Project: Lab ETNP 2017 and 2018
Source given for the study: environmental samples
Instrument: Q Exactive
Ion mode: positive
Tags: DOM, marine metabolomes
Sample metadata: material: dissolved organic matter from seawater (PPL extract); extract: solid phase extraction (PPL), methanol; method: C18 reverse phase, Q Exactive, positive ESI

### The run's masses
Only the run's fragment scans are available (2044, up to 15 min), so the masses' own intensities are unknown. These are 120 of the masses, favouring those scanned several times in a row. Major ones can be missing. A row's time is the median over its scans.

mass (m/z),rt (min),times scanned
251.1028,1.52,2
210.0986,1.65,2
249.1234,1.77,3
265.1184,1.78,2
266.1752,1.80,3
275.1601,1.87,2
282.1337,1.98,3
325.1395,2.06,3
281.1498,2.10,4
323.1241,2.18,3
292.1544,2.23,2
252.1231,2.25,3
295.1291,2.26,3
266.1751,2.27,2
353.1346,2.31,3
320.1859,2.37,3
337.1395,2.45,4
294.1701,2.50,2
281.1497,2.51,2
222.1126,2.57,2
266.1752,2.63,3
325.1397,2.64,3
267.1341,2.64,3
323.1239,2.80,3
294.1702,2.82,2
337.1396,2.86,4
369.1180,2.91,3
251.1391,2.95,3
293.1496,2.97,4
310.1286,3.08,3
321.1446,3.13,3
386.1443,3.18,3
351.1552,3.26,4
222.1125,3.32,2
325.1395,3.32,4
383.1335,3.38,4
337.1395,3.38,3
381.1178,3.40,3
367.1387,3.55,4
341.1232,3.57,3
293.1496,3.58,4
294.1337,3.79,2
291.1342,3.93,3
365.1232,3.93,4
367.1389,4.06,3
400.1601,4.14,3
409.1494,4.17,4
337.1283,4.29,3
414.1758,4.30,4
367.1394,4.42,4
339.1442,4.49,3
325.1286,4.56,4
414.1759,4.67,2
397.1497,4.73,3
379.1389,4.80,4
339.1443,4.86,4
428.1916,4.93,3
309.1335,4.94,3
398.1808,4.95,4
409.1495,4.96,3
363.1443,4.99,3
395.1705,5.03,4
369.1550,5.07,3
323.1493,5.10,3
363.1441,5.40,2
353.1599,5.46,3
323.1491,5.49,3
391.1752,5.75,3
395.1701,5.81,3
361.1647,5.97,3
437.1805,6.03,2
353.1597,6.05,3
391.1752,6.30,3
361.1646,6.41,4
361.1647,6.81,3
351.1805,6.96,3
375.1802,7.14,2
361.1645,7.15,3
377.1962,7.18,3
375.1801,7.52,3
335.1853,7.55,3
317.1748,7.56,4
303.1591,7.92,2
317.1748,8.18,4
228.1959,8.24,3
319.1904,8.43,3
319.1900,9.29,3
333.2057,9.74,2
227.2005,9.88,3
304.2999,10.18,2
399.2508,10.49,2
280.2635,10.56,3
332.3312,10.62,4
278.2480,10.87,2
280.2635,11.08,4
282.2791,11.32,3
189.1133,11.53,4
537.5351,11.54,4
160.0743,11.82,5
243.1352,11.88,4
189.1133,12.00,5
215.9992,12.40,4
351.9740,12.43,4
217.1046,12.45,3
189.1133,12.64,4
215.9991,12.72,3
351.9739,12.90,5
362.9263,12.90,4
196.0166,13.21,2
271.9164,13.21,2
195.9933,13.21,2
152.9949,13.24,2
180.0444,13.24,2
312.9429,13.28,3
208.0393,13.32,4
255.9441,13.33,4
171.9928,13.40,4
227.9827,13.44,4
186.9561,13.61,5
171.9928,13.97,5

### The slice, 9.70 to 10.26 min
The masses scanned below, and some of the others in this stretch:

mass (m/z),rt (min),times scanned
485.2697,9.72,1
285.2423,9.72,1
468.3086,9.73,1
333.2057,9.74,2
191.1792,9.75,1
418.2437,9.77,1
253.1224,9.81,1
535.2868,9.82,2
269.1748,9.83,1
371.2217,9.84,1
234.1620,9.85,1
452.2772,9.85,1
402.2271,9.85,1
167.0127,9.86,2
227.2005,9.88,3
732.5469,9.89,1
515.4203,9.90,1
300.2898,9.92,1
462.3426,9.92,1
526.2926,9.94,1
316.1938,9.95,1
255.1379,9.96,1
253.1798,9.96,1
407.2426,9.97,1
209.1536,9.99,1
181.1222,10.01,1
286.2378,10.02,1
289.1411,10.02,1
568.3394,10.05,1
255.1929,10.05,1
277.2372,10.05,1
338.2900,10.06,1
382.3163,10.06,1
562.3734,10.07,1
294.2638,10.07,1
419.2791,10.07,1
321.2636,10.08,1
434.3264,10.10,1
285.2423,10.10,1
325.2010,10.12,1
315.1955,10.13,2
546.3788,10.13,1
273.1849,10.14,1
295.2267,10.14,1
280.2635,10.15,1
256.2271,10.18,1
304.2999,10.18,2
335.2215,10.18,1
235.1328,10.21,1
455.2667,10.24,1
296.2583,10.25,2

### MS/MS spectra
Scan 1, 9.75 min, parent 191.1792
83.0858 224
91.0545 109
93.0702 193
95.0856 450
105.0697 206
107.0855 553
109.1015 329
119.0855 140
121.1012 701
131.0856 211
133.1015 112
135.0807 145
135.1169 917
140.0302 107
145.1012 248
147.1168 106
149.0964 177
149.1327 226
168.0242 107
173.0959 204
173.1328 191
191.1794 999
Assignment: Composition C14H23+; not identified further. Confidence 1.00.
Fragment ions: 191.1794 C14H23+ (precursor); 149.1327 C11H17+ loss of C3H6; 147.1168 C11H15+ loss of C3H8; 135.1169 C10H15+ loss of C4H8; 133.1015 C10H13+ loss of C4H10; 121.1012 C9H13+ loss of C5H10; 119.0855 C9H11+ loss of C5H12; 109.1015 C8H13+ loss of C6H10; 107.0855 C8H11+ loss of C6H12; 105.0697 C8H9+ loss of C6H14; 95.0856 C7H11+ loss of C7H12; 93.0702 C7H9+ loss of C7H14; 91.0545 C7H7+ loss of C7H16; 83.0858 C6H11+ loss of C8H12

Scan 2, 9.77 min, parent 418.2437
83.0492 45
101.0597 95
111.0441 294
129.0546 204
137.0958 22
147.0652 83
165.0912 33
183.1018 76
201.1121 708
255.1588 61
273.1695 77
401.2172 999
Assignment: Composition C20H36NO8+; not identified further. Confidence 1.00. Class: Carboxylic acids and derivatives.
Fragment ions: 401.2172 C20H33O8+ loss of NH3; 273.1695 C14H25O5+ loss of C6H11NO3; 255.1588 C14H23O4+ loss of C6H13NO4; 201.1121 C10H17O4+; 183.1018 C10H15O3+; 147.0652 C6H11O4+; 129.0546 C6H9O3+; 111.0441 C6H7O2+; 101.0597 C5H9O2+; 83.0492 C5H7O+

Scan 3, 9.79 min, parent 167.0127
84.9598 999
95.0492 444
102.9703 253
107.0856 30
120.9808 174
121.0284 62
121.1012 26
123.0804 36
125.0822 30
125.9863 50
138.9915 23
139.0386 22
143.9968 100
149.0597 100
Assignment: Likely inorganic or metal-containing ion. Confidence 0.80.

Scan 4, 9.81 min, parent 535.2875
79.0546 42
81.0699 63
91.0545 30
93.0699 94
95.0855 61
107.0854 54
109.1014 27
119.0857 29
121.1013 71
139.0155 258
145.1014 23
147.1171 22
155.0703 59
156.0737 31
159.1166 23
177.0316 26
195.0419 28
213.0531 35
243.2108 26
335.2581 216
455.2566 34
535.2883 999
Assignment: Ion C27H44NaO9+, likely [M+Na]+ of C27H44O9; structure open. Another ion of the same compound would help confirm this. Confidence 0.79.
Fragment ions: 535.2883 C27H44NaO9+ (precursor); 335.2581 C21H35O3+; 243.2108 C18H27+; 213.0531 C11H10NaO3+; 159.1166 C12H15+; 155.0703 C8H11O3+; 147.1171 C11H15+; 121.1013 C9H13+; 119.0857 C9H11+; 109.1014 C8H13+; 107.0854 C8H11+; 95.0855 C7H11+; 93.0699 C7H9+; 91.0545 C7H7+; 81.0699 C6H9+; 79.0546 C6H7+

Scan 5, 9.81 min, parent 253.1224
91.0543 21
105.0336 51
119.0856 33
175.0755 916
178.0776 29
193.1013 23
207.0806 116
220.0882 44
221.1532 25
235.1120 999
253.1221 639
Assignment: Ion C17H17O2+, likely [M+H]+ of C17H16O2; structure open. Confidence 0.99.
Fragment ions: 253.1221 C17H17O2+ (precursor); 235.1120 C17H15O+ loss of H2O; 207.0806 C15H11O+ loss of C2H6O; 175.0755 C11H11O2+ loss of C6H6; 105.0336 C7H5O+ loss of C10H12O

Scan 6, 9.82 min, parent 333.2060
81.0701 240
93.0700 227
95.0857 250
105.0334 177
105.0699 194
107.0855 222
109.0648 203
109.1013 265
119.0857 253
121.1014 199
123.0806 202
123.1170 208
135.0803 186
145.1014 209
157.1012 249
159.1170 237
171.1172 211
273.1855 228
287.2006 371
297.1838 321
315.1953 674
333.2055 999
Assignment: Ion C20H29O4+, likely [M+H]+ of C20H28O4; structure open. Confidence 0.71.
Fragment ions: 333.2055 C20H29O4+ (precursor); 315.1953 C20H27O3+ loss of H2O; 287.2006 C19H27O2+ loss of CH2O2; 273.1855 C18H25O2+ loss of C2H4O2; 171.1172 C13H15+ loss of C7H14O4; 159.1170 C12H15+ loss of C8H14O4; 157.1012 C12H13+ loss of C8H16O4; 135.0803 C9H11O+ loss of C11H18O3; 123.1170 C9H15+; 123.0806 C8H11O+; 121.1014 C9H13+; 119.0857 C9H11+; 109.1013 C8H13+; 109.0648 C7H9O+; 107.0855 C8H11+; 105.0699 C8H9+; 105.0334 C7H5O+; 95.0857 C7H11+; 93.0700 C7H9+; 81.0701 C6H9+
Possible structures for C20H28O4 [M+H]+ (probability): Crinipellin I, CC(C)C1CCC23CC4C(C)C(=O)C5OC54C2(C)C(=O)C(O)C13C: 0.06; Jatrointelone L from S.guyanensis, CC1CC2C(CCC3(C)OC3C3=C(C1=O)C(O)C(C)C3=O)C2(C)C: 0.04; CC(C)(O)c1ccc2c(c1)C(O)CC1C(C)(C(=O)O)CCCC21C: 0.03; none of these: 0.87

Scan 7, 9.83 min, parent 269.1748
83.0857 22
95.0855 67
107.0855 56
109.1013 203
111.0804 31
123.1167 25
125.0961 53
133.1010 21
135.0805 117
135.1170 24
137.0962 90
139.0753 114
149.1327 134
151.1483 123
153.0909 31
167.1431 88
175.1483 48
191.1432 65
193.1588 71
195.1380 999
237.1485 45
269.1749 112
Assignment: Ion C15H25O4+, likely [M+H]+ of C15H24O4; structure open. Confidence 0.91.
Fragment ions: 269.1749 C15H25O4+ (precursor); 237.1485 C14H21O3+ loss of CH4O; 195.1380 C12H19O2+ loss of C3H6O2; 193.1588 C13H21O+ loss of C2H4O3; 191.1432 C13H19O+ loss of C2H6O3; 175.1483 C13H19+ loss of C2H6O4; 167.1431 C11H19O+ loss of C4H6O3; 151.1483 C11H19+ loss of C4H6O4; 149.1327 C11H17+ loss of C4H8O4; 139.0753 C8H11O2+ loss of C7H14O2; 137.0962 C9H13O+ loss of C6H12O3; 135.0805 C9H11O+ loss of C6H14O3; 125.0961 C8H13O+ loss of C7H12O3; 109.1013 C8H13+ loss of C7H12O4; 107.0855 C8H11+ loss of C7H14O4; 95.0855 C7H11+ loss of C8H14O4

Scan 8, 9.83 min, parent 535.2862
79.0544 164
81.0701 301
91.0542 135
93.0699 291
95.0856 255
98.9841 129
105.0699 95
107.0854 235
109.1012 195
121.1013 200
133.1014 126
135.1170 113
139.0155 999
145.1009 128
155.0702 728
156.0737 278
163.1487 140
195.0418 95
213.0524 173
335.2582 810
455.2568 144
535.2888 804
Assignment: Best ion formula, uncertain: C27H44NaO9+. Another ion of the same compound would help confirm this. Confidence 0.55.
Fragment ions: 535.2888 C27H44NaO9+ (precursor); 335.2582 C21H35O3+; 213.0524 C11H10NaO3+; 163.1487 C12H19+; 155.0702 C8H11O3+; 135.1170 C10H15+; 133.1014 C10H13+; 121.1013 C9H13+; 109.1012 C8H13+; 107.0854 C8H11+; 105.0699 C8H9+; 95.0856 C7H11+; 93.0699 C7H9+; 91.0542 C7H7+; 81.0701 C6H9+; 79.0544 C6H7+

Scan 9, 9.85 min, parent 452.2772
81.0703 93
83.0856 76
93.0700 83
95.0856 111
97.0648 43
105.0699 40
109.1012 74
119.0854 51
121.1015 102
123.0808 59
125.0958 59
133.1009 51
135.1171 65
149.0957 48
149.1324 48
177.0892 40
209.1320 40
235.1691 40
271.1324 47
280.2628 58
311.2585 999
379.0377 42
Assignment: Level 3: LPE 16:1 | C21H42NO7P | [M+H]+. The chain is known only by its carbons and double bonds.
Fragment ions: 311.2585 C19H35O3+ loss of C2H8NO4P; 280.2628 C18H34NO+ loss of C3H9O6P; 235.1691 C15H23O2+; 149.1324 C11H17+; 149.0957 C10H13O+; 135.1171 C10H15+; 133.1009 C10H13+; 125.0958 C8H13O+; 123.0808 C8H11O+; 121.1015 C9H13+; 119.0854 C9H11+; 109.1012 C8H13+; 97.0648 C6H9O+; 95.0856 C7H11+; 93.0700 C7H9+; 83.0856 C6H11+; 81.0703 C6H9+

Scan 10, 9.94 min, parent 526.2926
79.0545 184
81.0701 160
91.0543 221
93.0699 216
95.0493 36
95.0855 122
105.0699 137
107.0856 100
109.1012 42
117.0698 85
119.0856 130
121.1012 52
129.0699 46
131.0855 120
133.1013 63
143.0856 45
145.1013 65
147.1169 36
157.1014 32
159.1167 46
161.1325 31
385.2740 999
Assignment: Fragments are those of a lysophosphatidylethanolamine. Mass fits LPE 22:6, C27H44NO7P, as [M+H]+. The chain is known only by its carbons and double bonds.
Fragment ions: 385.2740 C25H37O3+ loss of C2H8NO4P; 159.1167 C12H15+; 143.0856 C11H11+; 133.1013 C10H13+; 131.0855 C10H11+; 129.0699 C10H9+; 121.1012 C9H13+; 119.0856 C9H11+; 117.0698 C9H9+; 109.1012 C8H13+; 107.0856 C8H11+; 105.0699 C8H9+; 95.0855 C7H11+; 93.0699 C7H9+; 91.0543 C7H7+; 81.0701 C6H9+; 79.0545 C6H7+

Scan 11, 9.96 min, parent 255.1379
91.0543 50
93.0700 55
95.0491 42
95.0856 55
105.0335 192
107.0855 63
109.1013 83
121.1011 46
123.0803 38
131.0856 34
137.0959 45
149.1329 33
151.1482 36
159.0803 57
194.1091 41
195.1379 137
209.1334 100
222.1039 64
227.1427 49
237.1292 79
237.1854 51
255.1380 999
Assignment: Composition C17H19O2+; not identified further. Confidence 1.00.
Fragment ions: 255.1380 C17H19O2+ (precursor); 227.1427 C16H19O+ loss of CO; 222.1039 C16H14O+•; 209.1334 C16H17+ loss of CH2O2; 194.1091 C15H14+•; 159.0803 C11H11O+ loss of C6H8O; 137.0959 C9H13O+ loss of C8H6O; 131.0856 C10H11+ loss of C7H8O2; 123.0803 C8H11O+ loss of C9H8O; 121.1011 C9H13+ loss of C8H6O2; 109.1013 C8H13+ loss of C9H6O2; 107.0855 C8H11+ loss of C9H8O2; 105.0335 C7H5O+ loss of C10H14O; 95.0856 C7H11+ loss of C10H8O2; 95.0491 C6H7O+ loss of C11H12O; 93.0700 C7H9+ loss of C10H10O2; 91.0543 C7H7+ loss of C10H12O2

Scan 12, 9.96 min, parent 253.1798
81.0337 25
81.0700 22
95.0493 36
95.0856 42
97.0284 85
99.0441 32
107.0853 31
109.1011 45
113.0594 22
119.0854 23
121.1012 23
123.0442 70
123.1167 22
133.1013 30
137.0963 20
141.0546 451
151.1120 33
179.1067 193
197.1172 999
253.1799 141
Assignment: Composition C15H25O3+; not identified further. Possibly formed in the source. Confidence 1.00.
Fragment ions: 253.1799 C15H25O3+ (precursor); 197.1172 C11H17O3+ loss of C4H8; 179.1067 C11H15O2+ loss of C4H10O; 141.0546 C7H9O3+ loss of C8H16; 123.0442 C7H7O2+ loss of C8H18O; 109.1011 C8H13+ loss of C7H12O3; 97.0284 C5H5O2+ loss of C10H20O; 95.0856 C7H11+ loss of C8H14O3

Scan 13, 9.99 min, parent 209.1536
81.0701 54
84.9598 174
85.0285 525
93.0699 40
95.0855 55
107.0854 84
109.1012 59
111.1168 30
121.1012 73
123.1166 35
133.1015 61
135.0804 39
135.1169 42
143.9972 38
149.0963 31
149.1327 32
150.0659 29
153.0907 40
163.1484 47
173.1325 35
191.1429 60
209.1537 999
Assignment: Composition C13H21O2+; not identified further. Confidence 1.00.
Fragment ions: 209.1537 C13H21O2+ (precursor); 191.1429 C13H19O+ loss of H2O; 173.1325 C13H17+ loss of 2 H2O; 163.1484 C12H19+ loss of CH2O2; 153.0907 C9H13O2+ loss of C4H8; 149.1327 C11H17+ loss of C2H4O2; 149.0963 C10H13O+ loss of C3H8O; 135.1169 C10H15+ loss of C3H6O2; 135.0804 C9H11O+ loss of C4H10O; 133.1015 C10H13+ loss of C3H8O2; 123.1166 C9H15+ loss of C4H6O2; 121.1012 C9H13+ loss of C4H8O2; 111.1168 C8H15+ loss of C5H6O2; 109.1012 C8H13+ loss of C5H8O2; 107.0854 C8H11+ loss of C5H10O2; 95.0855 C7H11+ loss of C6H10O2; 93.0699 C7H9+ loss of C6H12O2; 85.0285 C4H5O2+ loss of C9H16; 81.0701 C6H9+ loss of C7H12O2

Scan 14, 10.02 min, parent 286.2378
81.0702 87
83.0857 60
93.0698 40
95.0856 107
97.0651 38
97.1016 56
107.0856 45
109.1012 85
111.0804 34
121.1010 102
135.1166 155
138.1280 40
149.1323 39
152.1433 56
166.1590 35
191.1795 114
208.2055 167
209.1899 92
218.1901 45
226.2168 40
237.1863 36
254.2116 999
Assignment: Composition C16H32NO3+; not identified further. Confidence 1.00.
Fragment ions: 254.2116 C15H28NO2+ loss of CH4O; 218.1901 C15H24N+; 209.1899 C14H25O+ loss of C2H7NO2; 208.2055 C14H26N+ loss of C2H6O3; 191.1795 C14H23+; 152.1433 C10H18N+ loss of C6H14O3; 138.1280 C9H16N+ loss of C7H16O3; 135.1166 C10H15+; 121.1010 C9H13+; 109.1012 C8H13+ loss of C8H19NO3; 107.0856 C8H11+; 97.1016 C7H13+ loss of C9H19NO3; 95.0856 C7H11+ loss of C9H21NO3; 83.0857 C6H11+; 81.0702 C6H9+

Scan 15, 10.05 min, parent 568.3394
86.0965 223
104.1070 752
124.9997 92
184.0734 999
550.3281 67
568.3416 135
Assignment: LPC 22:6, C30H50NO7P, [M+H]+; lysophosphatidylcholine by its class-specific fragments.
Fragment ions: 568.3416 C30H51NO7P+ (precursor); 550.3281 C30H49NO6P+ loss of H2O; 184.0734 C5H15NO4P+; 124.9997 C2H6O4P+; 104.1070 C5H14NO+; 86.0965 C5H12N+

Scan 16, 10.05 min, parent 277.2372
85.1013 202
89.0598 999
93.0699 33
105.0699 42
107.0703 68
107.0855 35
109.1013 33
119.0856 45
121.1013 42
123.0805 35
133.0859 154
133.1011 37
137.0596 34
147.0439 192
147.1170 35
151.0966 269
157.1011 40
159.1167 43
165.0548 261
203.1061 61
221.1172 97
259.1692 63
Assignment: [M+H]+ of C15H32O4; best candidate, uncertain: 2-[2-(2-nonoxyethoxy)ethoxy]ethanol, CCCCCCCCCOCCOCCOCCO. Confidence 0.59. Class: Organooxygen compounds.
Fragment ions: 151.0966 C6H15O4+ loss of C9H18; 121.1013 C9H13+; 119.0856 C9H11+; 107.0703 C4H11O3+ loss of C11H22O; 105.0699 C8H9+; 85.1013 C6H13+ loss of C9H20O4
Possible structures for C15H32O4 [M+H]+ (probability): 2-[2-(2-nonoxyethoxy)ethoxy]ethanol, CCCCCCCCCOCCOCCOCCO: 0.59; none of these: 0.41

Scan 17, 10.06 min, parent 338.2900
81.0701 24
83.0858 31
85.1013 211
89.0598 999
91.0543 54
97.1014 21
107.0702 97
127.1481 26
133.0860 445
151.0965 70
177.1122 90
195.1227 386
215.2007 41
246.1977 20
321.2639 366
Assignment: Ion C17H40NO5+, likely [M+NH4]+ of C17H36O5; structure open. Confidence 1.00.
Fragment ions: 321.2639 C17H37O5+ loss of NH3; 195.1227 C8H19O5+ loss of C9H21N; 151.0965 C6H15O4+ loss of C11H25NO; 107.0702 C4H11O3+; 91.0543 C7H7+; 85.1013 C6H13+
Possible structures for C17H36O5 [M+NH4]+ (probability): 2-[2-[2-(2-nonoxyethoxy)ethoxy]ethoxy]ethanol, CCCCCCCCCOCCOCCOCCOCCO: 0.34; 2-[2-[2-[2-(7-methyloctoxy)ethoxy]ethoxy]ethoxy]ethanol, CC(C)CCCCCCOCCOCCOCCOCCO: 0.06; none of these: 0.60

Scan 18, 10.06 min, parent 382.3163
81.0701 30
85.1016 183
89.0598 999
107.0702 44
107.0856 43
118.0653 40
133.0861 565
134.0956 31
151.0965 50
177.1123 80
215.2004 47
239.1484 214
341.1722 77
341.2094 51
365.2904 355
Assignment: Ion C19H44NO6+, likely [M+NH4]+ of C19H40O6; structure open. Confidence 0.99.
Fragment ions: 365.2904 C19H41O6+ loss of NH3; 239.1484 C10H23O6+ loss of C9H21N; 177.1123 C8H17O4+; 151.0965 C6H15O4+; 133.0861 C6H13O3+; 107.0856 C8H11+; 107.0702 C4H11O3+; 89.0598 C4H9O2+; 85.1016 C6H13+

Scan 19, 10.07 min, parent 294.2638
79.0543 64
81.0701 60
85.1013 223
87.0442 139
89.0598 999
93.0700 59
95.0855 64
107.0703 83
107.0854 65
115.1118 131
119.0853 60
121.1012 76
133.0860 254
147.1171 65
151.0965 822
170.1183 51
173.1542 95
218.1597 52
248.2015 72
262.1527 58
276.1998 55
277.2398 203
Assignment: Comes out with scan 16, and together they fit one molecule, C15H32O4, as [M+H]+ there and [M+NH4]+ here. That would make the ion C15H36NO4+.
Fragment ions: 151.0965 C6H15O4+ loss of C9H21N; 147.1171 C11H15+; 121.1012 C9H13+; 119.0853 C9H11+; 115.1118 C7H15O+; 107.0854 C8H11+; 107.0703 C4H11O3+ loss of C11H25NO; 95.0855 C7H11+; 93.0700 C7H9+; 87.0442 C4H7O2+; 85.1013 C6H13+; 81.0701 C6H9+; 79.0543 C6H7+
Possible structures for C15H32O4 [M+NH4]+ (probability): 2-[2-(2-nonoxyethoxy)ethoxy]ethanol, CCCCCCCCCOCCOCCOCCO: 0.45; 2-[2-[2-(7-methyloctoxy)ethoxy]ethoxy]ethanol, CC(C)CCCCCCOCCOCCOCCO: 0.04; none of these: 0.51

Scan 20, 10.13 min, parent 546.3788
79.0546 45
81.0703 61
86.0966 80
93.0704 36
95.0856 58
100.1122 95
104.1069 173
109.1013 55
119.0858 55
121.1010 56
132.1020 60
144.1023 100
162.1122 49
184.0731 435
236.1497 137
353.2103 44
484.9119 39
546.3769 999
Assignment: LDGTS 22:6, C32H51NO6, [M+H]+; lyso-DGTS or lyso-DGTA betaine lipid by its class-specific fragments.
Fragment ions: 546.3769 C32H52NO6+ (precursor); 236.1497 C10H22NO5+; 162.1122 C7H16NO3+; 144.1023 C7H14NO2+; 132.1020 C6H14NO2+; 121.1010 C9H13+; 119.0858 C9H11+; 109.1013 C8H13+; 100.1122 C6H14N+; 95.0856 C7H11+; 93.0704 C7H9+; 81.0703 C6H9+; 79.0546 C6H7+

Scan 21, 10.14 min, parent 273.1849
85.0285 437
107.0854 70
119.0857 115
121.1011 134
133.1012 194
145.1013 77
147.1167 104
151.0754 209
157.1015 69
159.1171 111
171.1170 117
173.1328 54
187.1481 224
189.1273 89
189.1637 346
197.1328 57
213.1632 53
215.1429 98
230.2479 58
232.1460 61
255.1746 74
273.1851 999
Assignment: Composition C18H25O2+; not identified further. Confidence 0.99.
Fragment ions: 273.1851 C18H25O2+ (precursor); 255.1746 C18H23O+ loss of H2O; 232.1460 C15H20O2+•; 215.1429 C15H19O+ loss of C3H6O; 213.1632 C16H21+ loss of C2H4O2; 197.1328 C15H17+ loss of C3H8O2; 189.1637 C14H21+ loss of C4H4O2; 189.1273 C13H17O+ loss of C5H8O; 187.1481 C14H19+ loss of C4H6O2; 173.1328 C13H17+ loss of C5H8O2; 171.1170 C13H15+ loss of C5H10O2; 159.1171 C12H15+ loss of C6H10O2; 157.1015 C12H13+ loss of C6H12O2; 151.0754 C9H11O2+ loss of C9H14; 147.1167 C11H15+ loss of C7H10O2; 133.1012 C10H13+ loss of C8H12O2; 121.1011 C9H13+ loss of C9H12O2; 119.0857 C9H11+ loss of C9H14O2; 107.0854 C8H11+ loss of C10H14O2; 85.0285 C4H5O2+ loss of C14H20

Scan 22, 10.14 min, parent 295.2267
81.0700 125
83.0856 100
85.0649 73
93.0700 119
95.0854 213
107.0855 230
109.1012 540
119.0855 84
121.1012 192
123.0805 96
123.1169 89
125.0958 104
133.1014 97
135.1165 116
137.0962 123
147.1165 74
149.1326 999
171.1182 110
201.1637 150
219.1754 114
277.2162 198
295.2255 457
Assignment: Composition C18H31O3+; not identified further. Confidence 1.00.
Fragment ions: 295.2255 C18H31O3+ (precursor); 277.2162 C18H29O2+ loss of H2O; 219.1754 C15H23O+ loss of C3H8O2; 201.1637 C15H21+; 149.1326 C11H17+ loss of C7H14O3; 147.1165 C11H15+ loss of C7H16O3; 137.0962 C9H13O+ loss of C9H18O2; 135.1165 C10H15+ loss of C8H16O3; 133.1014 C10H13+ loss of C8H18O3; 125.0958 C8H13O+ loss of C10H18O2; 123.1169 C9H15+ loss of C9H16O3; 123.0805 C8H11O+ loss of C10H20O2; 121.1012 C9H13+ loss of C9H18O3; 119.0855 C9H11+ loss of C9H20O3; 109.1012 C8H13+ loss of C10H18O3; 107.0855 C8H11+ loss of C10H20O3; 95.0854 C7H11+; 93.0700 C7H9+; 85.0649 C5H9O+; 83.0856 C6H11+; 81.0700 C6H9+

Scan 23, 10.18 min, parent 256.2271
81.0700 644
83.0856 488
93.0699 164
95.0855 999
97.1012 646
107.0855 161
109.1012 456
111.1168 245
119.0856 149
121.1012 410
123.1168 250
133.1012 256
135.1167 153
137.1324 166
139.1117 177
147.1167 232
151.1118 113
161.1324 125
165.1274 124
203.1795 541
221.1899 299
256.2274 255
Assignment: Composition C15H30NO2+; not identified further. Confidence 0.99.
Fragment ions: 256.2274 C15H30NO2+ (precursor); 221.1899 C15H25O+ loss of H2O + NH3; 203.1795 C15H23+ loss of 2 H2O + NH3; 161.1324 C12H17+; 139.1117 C9H15O+ loss of C6H15NO; 137.1324 C10H17+ loss of C5H13NO2; 135.1167 C10H15+; 133.1012 C10H13+; 123.1168 C9H15+ loss of C6H15NO2; 121.1012 C9H13+; 119.0856 C9H11+; 111.1168 C8H15+ loss of C7H15NO2; 109.1012 C8H13+ loss of C7H17NO2; 107.0855 C8H11+; 97.1012 C7H13+ loss of C8H17NO2; 95.0855 C7H11+ loss of C8H19NO2; 93.0699 C7H9+; 83.0856 C6H11+ loss of C9H19NO2; 81.0700 C6H9+ loss of C9H21NO2

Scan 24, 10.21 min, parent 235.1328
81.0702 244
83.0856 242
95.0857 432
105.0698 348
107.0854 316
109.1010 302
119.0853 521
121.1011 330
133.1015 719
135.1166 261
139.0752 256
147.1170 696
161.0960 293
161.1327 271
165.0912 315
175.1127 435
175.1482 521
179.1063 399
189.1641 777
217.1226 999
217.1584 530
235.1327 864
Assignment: Composition C14H19O3+; not identified further. Confidence 1.00.
Fragment ions: 235.1327 C14H19O3+ (precursor); 217.1226 C14H17O2+ loss of H2O; 179.1063 C11H15O2+ loss of C3H4O; 175.1127 C12H15O+ loss of C2H4O2; 165.0912 C10H13O2+ loss of C4H6O; 161.1327 C12H17+ loss of C2H2O3; 161.0960 C11H13O+ loss of C3H6O2; 147.1170 C11H15+ loss of C3H4O3; 139.0752 C8H11O2+ loss of C6H8O; 135.1166 C10H15+ loss of C4H4O3; 133.1015 C10H13+ loss of C4H6O3; 121.1011 C9H13+ loss of C5H6O3; 119.0853 C9H11+ loss of C5H8O3; 109.1010 C8H13+ loss of C6H6O3; 107.0854 C8H11+ loss of C6H8O3; 105.0698 C8H9+ loss of C6H10O3; 95.0857 C7H11+ loss of C7H8O3; 83.0856 C6H11+ loss of C8H8O3; 81.0702 C6H9+ loss of C8H10O3

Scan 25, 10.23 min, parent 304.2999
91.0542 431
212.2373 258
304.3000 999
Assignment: Benzododecinium, CCCCCCCCCCCC[N+](C)(C)Cc1ccccc1 or a close isomer (C21H38N, [M]+). Confidence 0.97. Class: Benzene and substituted derivatives.
Fragment ions: 304.3000 C21H38N+ (precursor); 212.2373 C14H30N+ loss of C7H8; 91.0542 C7H7+

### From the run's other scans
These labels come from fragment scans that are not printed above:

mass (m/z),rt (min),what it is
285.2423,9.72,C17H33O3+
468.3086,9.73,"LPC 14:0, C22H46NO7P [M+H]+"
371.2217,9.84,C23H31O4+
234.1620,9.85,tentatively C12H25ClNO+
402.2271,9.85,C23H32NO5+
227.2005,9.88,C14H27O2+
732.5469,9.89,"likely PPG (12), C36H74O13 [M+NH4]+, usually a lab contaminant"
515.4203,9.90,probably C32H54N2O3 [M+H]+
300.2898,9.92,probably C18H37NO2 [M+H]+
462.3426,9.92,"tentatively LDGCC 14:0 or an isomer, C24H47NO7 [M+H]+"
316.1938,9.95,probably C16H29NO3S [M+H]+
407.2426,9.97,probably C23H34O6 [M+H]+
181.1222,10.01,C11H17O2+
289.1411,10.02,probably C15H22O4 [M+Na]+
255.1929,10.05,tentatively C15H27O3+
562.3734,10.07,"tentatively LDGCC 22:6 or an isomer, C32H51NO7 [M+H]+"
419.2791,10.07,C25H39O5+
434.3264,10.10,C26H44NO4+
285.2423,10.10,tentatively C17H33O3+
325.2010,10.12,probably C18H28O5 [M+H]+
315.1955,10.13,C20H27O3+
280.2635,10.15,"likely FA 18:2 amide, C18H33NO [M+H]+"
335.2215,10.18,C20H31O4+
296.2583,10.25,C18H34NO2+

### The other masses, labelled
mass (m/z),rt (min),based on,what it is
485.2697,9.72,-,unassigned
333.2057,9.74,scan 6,probably C20H28O4 [M+H]+
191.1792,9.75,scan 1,C14H23+
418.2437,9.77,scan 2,C20H36NO8+
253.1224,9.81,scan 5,probably C17H16O2 [M+H]+
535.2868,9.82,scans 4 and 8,probably C27H44O9 [M+Na]+
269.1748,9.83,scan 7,probably C15H24O4 [M+H]+
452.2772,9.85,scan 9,"LPE 16:1, C21H42NO7P [M+H]+"
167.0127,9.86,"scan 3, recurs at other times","probably an inorganic or metal-containing ion (perhaps background, or a peak's tail)"
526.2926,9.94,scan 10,"LPE 22:6, C27H44NO7P [M+H]+"
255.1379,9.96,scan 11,C17H19O2+
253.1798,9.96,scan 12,C15H25O3+
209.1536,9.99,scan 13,C13H21O2+
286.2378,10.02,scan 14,C16H32NO3+
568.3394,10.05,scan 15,"LPC 22:6, C30H50NO7P [M+H]+"
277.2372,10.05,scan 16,"tentatively 2-[2-(2-nonoxyethoxy)ethoxy]ethanol, C15H32O4 [M+H]+, usually a lab contaminant"
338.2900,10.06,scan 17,probably C17H36O5 [M+NH4]+
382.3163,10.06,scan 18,probably C19H40O6 [M+NH4]+
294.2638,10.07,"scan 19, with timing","probably [M+NH4]+ of the molecule that gives 277.2372 (tentatively 2-[2-(2-nonoxyethoxy)ethoxy]ethanol), usually a lab contaminant"
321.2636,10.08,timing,probably [M+H]+ of the molecule that gives 338.2900 (C17H36O5)
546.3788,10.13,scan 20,"LDGTS 22:6, C32H51NO6 [M+H]+"
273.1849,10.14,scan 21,C18H25O2+
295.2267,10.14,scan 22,C18H31O3+
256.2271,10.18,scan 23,C15H30NO2+
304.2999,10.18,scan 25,"Benzododecinium or an isomer, C21H38N [M]+, usually a lab contaminant"
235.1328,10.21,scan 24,C14H19O3+
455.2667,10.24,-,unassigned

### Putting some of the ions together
- At 10.05 min, 2 masses probably come from one molecule, tentatively 2-[2-(2-nonoxyethoxy)ethoxy]ethanol (C15H32O4), usually a lab contaminant: 277.2372 [M+H]+ and 294.2638 [M+NH4]+.
- At 10.06 min, 2 masses probably come from one molecule, C17H36O5: 338.2900 [M+NH4]+ and 321.2636 [M+H]+.